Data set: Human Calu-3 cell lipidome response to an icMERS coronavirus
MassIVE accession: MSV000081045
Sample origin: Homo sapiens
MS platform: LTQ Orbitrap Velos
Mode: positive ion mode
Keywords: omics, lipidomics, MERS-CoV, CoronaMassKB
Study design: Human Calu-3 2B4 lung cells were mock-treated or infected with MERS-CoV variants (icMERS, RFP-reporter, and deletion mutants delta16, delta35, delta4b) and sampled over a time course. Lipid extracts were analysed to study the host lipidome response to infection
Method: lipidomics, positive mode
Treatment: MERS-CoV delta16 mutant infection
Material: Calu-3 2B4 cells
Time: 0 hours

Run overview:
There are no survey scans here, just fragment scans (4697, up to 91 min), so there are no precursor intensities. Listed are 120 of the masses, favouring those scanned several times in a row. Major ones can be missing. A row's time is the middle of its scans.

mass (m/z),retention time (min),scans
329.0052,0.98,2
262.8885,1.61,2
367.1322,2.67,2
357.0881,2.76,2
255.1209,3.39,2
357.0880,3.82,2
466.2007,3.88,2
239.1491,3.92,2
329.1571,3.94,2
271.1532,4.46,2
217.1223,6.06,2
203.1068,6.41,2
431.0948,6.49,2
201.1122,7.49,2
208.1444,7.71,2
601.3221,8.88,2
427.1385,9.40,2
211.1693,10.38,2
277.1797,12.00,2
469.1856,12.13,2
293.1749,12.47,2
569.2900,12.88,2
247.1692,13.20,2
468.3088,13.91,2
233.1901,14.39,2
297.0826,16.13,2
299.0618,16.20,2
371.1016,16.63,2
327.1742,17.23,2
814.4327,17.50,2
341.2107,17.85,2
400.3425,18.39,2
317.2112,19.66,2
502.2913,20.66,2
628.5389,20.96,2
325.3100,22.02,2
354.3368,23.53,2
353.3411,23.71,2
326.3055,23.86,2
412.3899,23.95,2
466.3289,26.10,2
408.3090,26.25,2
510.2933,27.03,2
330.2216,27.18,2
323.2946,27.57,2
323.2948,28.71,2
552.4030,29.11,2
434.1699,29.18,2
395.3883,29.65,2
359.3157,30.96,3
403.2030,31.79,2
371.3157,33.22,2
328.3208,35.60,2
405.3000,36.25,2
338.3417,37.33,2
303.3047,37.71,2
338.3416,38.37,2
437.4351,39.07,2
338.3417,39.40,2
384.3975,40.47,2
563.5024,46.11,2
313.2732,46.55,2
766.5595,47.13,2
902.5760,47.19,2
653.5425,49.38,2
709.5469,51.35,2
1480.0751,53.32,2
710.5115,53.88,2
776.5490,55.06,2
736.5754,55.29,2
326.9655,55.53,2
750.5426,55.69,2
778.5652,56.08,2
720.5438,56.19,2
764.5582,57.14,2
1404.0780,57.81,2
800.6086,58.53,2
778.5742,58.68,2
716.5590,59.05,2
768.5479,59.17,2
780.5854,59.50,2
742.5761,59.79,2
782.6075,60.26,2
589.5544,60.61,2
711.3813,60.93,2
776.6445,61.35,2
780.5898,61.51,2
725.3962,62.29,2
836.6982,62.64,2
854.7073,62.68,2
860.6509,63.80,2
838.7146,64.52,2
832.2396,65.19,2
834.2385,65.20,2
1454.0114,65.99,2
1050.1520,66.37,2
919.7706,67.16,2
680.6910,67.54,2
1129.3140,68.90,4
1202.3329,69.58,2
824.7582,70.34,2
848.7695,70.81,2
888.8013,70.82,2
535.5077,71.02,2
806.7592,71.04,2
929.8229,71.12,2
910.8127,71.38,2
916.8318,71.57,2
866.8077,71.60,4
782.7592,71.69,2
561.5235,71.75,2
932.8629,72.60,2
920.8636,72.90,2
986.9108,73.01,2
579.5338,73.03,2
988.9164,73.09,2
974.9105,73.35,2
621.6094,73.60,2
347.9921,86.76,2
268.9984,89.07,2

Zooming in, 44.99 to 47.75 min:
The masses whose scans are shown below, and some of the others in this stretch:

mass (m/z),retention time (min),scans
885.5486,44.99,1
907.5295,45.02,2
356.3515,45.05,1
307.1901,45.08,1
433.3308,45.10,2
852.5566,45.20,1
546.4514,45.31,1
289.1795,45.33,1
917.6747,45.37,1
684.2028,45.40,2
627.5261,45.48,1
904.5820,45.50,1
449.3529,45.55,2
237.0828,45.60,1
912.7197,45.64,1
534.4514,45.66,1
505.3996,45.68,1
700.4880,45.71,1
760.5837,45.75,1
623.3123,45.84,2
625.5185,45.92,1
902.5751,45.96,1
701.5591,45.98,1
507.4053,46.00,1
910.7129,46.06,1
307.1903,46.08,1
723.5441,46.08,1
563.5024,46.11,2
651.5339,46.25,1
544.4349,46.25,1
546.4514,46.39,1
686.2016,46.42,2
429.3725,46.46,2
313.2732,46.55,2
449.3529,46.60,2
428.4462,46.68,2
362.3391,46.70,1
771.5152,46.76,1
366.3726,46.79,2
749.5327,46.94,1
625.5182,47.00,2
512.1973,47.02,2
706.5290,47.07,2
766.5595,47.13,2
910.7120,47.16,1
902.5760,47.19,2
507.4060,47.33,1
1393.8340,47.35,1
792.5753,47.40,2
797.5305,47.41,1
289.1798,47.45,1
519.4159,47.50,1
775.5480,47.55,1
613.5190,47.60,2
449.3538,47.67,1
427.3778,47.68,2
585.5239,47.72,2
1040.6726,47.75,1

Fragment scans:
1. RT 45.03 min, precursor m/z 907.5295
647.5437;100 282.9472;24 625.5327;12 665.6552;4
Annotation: Ion C47H81NaO13P+, likely [M+Na]+ of C47H81O13P; structure open. Likely class: Glycerophospholipids. This scan alone may not settle the call.
Annotated peaks:
  647.5437 C37H75O8+
  282.9472 C4H5NaO11P+

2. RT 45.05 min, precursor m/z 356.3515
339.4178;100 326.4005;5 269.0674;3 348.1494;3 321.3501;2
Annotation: Best ion formula, uncertain: C22H46NO2+. Much of the strong signal is not assigned to this ion.

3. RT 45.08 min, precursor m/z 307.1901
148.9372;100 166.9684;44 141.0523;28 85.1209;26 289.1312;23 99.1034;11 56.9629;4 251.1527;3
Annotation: Ion formula C18H27O4+; adduct and structure open. This scan alone may not settle the call. Much of the strong signal is not assigned to this ion.

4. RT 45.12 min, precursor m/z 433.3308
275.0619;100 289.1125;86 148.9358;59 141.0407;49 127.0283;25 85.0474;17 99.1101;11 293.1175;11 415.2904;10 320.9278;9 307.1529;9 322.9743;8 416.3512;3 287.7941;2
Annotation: Best ion formula, uncertain: C27H45O4+. This scan alone may not settle the call. Much of the strong signal is not assigned to this ion.

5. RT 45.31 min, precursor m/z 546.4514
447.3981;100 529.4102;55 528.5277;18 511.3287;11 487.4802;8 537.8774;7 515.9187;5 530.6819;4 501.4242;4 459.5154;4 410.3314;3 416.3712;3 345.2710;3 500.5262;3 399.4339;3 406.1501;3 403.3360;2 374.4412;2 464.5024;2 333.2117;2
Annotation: Best ion formula, uncertain: C34H60NO4+.
Annotated peaks:
  447.3981 C33H51+

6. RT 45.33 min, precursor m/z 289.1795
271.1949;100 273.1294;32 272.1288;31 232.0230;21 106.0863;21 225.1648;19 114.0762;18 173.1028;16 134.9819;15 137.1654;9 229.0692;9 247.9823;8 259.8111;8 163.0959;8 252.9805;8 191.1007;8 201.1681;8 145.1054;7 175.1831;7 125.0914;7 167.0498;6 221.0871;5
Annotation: Best ion formula, uncertain: C18H25O3+. This scan alone may not settle the call. Much of the strong signal is not assigned to this ion.

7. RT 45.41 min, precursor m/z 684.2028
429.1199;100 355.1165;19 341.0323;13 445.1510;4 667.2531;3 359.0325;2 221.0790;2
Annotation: Reads as siloxane background ion. This scan alone may not settle the call.

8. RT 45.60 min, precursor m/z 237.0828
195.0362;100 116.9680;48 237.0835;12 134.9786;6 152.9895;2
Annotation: Reads as inorganic or metal-containing ion.

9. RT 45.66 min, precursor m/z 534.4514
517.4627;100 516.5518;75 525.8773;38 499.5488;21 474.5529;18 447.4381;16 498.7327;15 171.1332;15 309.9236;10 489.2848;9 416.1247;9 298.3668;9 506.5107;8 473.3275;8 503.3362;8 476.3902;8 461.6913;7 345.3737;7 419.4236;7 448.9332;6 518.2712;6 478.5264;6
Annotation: Best ion formula, uncertain: C33H60NO4+. This scan alone may not settle the call. Much of the strong signal is not assigned to this ion.

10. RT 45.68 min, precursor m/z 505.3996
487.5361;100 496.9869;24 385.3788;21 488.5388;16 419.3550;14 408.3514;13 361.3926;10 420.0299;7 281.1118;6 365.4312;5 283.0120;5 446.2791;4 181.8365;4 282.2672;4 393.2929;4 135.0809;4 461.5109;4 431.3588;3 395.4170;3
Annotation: Best ion formula, uncertain: C30H53N2O4+. This scan alone may not settle the call. Much of the strong signal is not assigned to this ion.

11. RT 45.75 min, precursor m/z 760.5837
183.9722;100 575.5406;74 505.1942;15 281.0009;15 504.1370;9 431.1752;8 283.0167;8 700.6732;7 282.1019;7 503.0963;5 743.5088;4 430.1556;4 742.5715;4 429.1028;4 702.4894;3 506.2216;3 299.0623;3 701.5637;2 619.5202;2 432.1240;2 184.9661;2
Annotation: Ion formula C42H83NO8P+; adduct and structure open. Much of the strong signal is not assigned to this ion.

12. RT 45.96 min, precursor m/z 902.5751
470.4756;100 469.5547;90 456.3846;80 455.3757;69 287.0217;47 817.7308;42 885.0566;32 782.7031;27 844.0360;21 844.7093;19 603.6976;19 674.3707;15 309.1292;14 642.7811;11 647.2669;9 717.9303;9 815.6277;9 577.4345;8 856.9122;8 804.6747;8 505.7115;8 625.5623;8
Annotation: Best ion formula, uncertain: C47H85NO13P+. This scan alone may not settle the call.

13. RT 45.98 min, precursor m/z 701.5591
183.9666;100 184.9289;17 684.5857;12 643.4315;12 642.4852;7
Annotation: Best ion formula, uncertain: C39H78N2O6P+.

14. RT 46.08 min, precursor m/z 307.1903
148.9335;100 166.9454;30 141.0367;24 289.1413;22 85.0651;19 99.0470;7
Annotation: Best ion formula, uncertain: C18H27O4+. This scan alone may not settle the call. Much of the strong signal is not assigned to this ion.

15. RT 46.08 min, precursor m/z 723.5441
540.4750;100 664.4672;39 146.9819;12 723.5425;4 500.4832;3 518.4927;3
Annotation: A weak lead: SM 34:2;O2, C39H77N2O6P, [M+Na]+.
Annotated peaks:
  723.5425 precursor
  664.4672 C36H68NNaO6P+ (loss of C3H9N)
  540.4750 C34H63NNaO2+ (loss of C5H14NO4P)
  146.9819 C2H5NaO4P+

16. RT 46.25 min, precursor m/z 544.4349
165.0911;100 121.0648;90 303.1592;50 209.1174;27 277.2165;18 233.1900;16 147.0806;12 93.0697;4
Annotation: Ion formula C34H58NO4+; adduct and structure open.
Annotated peaks:
  303.1592 C18H23O4+
  277.2165 C18H29O2+
  233.1900 C16H25O+
  209.1174 C12H17O3+
  165.0911 C10H13O2+
  147.0806 C10H11O+
  121.0648 C8H9O+

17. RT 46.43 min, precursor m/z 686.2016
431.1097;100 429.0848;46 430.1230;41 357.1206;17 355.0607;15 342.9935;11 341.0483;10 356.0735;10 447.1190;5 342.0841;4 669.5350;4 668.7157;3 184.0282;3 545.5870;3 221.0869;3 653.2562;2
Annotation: Reads as siloxane background ion. This scan alone may not settle the call.

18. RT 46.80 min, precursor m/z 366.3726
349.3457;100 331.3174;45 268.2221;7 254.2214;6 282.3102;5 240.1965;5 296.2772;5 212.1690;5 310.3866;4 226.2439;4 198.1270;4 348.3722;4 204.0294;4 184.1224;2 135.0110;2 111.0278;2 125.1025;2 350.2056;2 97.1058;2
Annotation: Best ion formula, uncertain: C24H48NO+.
Annotated peaks:
  349.3457 C24H45O+ (loss of NH3)

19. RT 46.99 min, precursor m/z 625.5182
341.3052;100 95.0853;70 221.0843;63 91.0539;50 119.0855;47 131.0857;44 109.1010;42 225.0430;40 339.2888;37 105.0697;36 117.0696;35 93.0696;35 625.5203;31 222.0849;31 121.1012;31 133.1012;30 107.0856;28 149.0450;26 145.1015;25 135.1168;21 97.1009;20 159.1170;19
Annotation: Best ion formula, uncertain: C41H69O4+.
Annotated peaks:
  625.5203 precursor
  341.3052 C21H41O3+
  339.2888 C21H39O3+
  159.1170 C12H15+
  145.1015 C11H13+
  135.1168 C10H15+
  133.1012 C10H13+
  131.0857 C10H11+
  121.1012 C9H13+
  119.0855 C9H11+
  117.0696 C9H9+
  109.1010 C8H13+
  107.0856 C8H11+
  105.0697 C8H9+
  97.1009 C7H13+
  95.0853 C7H11+
  93.0696 C7H9+
  91.0539 C7H7+

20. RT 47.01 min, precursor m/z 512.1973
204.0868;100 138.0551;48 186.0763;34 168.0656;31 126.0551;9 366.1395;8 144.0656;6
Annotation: [M+H-H2O]+ of C20H35NO15; a weak lead is globo-H, CC(=O)NC1C(O)OC(CO)C(O)C1OC1OC(CO)C(O)C(O)C1OC1OC(C)C(O)C(O)C1O or something close to it. Likely class: Organooxygen compounds.
Ranked candidates for C20H35NO15 [M+H-H2O]+:
  31% globo-H, CC(=O)NC1C(O)OC(CO)C(O)C1OC1OC(CO)C(O)C(O)C1OC1OC(C)C(O)C(O)C1O
  8% Glycan Le-X Trisaccharide, CC(=O)NC1C(O)OC(CO)C(OC2OC(CO)C(O)C(O)C2O)C1OC1OC(C)C(O)C(O)C1O
  6% Glycan Le-A Trisaccharide, CC(=O)NC1C(O)OC(CO)C(OC2OC(C)C(O)C(O)C2O)C1OC1OC(CO)C(O)C(O)C1O
  55% not listed
Annotated peaks:
  366.1395 C14H24NO10+ (loss of C6H10O4)
  204.0868 C8H14NO5+
  186.0763 C8H12NO4+
  168.0656 C8H10NO3+
  144.0656 C6H10NO3+
  138.0551 C7H8NO2+
  126.0551 C6H8NO2+

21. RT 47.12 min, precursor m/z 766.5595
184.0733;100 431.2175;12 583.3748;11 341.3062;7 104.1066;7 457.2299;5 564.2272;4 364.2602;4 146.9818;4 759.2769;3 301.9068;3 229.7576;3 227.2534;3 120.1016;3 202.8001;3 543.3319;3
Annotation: Best ion formula, uncertain: C40H81NO10P+. This scan alone may not settle the call.
Annotated peaks:
  341.3062 C21H41O3+
  184.0733 C5H15NO4P+
  104.1066 C5H14NO+

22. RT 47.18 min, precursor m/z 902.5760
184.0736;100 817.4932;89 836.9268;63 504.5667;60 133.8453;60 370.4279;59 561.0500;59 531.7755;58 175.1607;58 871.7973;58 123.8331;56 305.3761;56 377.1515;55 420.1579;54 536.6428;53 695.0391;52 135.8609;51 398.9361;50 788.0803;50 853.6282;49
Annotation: Best ion formula, uncertain: C47H85NO13P+. This ion alone may not settle the call.

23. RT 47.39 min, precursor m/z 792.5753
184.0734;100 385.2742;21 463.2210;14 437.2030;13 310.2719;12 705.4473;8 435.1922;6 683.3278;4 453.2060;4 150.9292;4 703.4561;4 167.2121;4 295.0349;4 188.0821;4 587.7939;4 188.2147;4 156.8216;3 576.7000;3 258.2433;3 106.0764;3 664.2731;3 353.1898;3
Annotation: Likely the lipid PS 36:0 (C42H82NO10P, [M+H]+). This scan alone may not settle the call.
Annotated peaks:
  435.1922 C23H32O6P+
  385.2742 C25H37O3+
  184.0734 C5H15NO4P+

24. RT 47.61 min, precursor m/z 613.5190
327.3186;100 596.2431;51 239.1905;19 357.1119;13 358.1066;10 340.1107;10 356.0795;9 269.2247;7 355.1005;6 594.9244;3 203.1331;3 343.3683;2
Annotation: Best ion formula, uncertain: C40H69O4+. This scan alone may not settle the call. Much of the strong signal is not assigned to this ion.

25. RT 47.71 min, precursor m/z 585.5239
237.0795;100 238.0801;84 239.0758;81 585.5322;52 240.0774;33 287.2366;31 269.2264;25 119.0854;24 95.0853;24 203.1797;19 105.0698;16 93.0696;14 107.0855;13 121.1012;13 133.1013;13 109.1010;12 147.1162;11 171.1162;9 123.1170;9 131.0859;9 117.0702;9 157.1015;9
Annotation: Fragments with one fitting formula: 171.1162 C13H15+, 157.1015 C12H13+, 147.1162 C11H15+, 133.1013 C10H13+, 131.0859 C10H11+, 123.1170 C9H15+, 121.1012 C9H13+, 119.0854 C9H11+, 117.0702 C9H9+, 109.1010 C8H13+, 107.0855 C8H11+, 105.0698 C8H9+, 95.0853 C7H11+, 93.0696 C7H9+. No confident formula. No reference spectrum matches.

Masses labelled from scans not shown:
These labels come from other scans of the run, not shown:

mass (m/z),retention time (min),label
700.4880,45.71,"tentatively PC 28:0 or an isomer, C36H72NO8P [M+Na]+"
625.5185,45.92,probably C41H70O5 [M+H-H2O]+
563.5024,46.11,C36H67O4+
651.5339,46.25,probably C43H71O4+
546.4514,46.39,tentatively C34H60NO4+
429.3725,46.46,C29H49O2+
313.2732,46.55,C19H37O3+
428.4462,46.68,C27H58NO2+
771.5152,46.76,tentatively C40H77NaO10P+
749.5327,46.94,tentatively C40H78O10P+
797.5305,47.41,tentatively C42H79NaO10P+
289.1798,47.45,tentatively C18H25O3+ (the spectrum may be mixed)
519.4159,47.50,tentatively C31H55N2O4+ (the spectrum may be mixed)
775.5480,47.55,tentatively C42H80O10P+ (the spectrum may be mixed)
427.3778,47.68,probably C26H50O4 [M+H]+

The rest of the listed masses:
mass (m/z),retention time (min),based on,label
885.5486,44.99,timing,probably [M+H]+ of the molecule that gives 907.5295 (C47H81O13P)
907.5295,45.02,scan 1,probably C47H81O13P [M+Na]+
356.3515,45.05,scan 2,tentatively C22H46NO2+ (the spectrum may be mixed)
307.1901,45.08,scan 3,probably C18H27O4+ (the spectrum may be mixed)
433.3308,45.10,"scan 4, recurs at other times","tentatively C27H45O4+ (the spectrum may be mixed) (perhaps background, or a peak's tail)"
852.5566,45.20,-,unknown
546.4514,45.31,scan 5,tentatively C34H60NO4+
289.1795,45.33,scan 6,tentatively C18H25O3+ (the spectrum may be mixed)
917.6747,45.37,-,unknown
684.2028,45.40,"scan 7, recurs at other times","probably a siloxane background ion (perhaps background, or a peak's tail)"
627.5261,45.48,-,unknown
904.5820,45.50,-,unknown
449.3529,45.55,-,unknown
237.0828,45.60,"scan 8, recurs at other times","probably an inorganic or metal-containing ion (perhaps background, or a peak's tail)"
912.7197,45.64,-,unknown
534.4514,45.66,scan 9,tentatively C33H60NO4+ (the spectrum may be mixed)
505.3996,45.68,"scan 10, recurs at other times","tentatively C30H53N2O4+ (the spectrum may be mixed) (perhaps background, or a peak's tail)"
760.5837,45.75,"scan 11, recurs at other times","probably C42H83NO8P+ (the spectrum may be mixed) (perhaps background, or a peak's tail)"
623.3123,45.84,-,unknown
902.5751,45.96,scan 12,tentatively C47H85NO13P+
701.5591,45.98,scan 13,tentatively C39H78N2O6P+
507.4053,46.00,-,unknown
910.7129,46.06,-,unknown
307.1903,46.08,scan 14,tentatively C18H27O4+ (the spectrum may be mixed)
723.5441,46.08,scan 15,"tentatively SM 34:2;O2, C39H77N2O6P [M+Na]+"
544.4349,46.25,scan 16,C34H58NO4+
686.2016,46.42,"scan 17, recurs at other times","probably a siloxane background ion (perhaps background, or a peak's tail)"
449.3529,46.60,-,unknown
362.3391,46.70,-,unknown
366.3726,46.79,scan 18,tentatively C24H48NO+
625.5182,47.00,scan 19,tentatively C41H69O4+
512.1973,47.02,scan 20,"tentatively globo-H or an isomer, C20H35NO15 [M+H-H2O]+"
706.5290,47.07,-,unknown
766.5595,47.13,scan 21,tentatively C40H81NO10P+
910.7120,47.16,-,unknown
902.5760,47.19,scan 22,tentatively C47H85NO13P+
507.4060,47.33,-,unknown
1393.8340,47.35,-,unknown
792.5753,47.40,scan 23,"likely PS 36:0, C42H82NO10P [M+H]+"
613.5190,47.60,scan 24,tentatively C40H69O4+ (the spectrum may be mixed)
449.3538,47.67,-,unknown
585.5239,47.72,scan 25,unknown
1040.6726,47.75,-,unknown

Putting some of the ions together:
- At 45.02 min, 2 masses probably come from one molecule, C47H81O13P: 907.5295 [M+Na]+ and 885.5486 [M+H]+.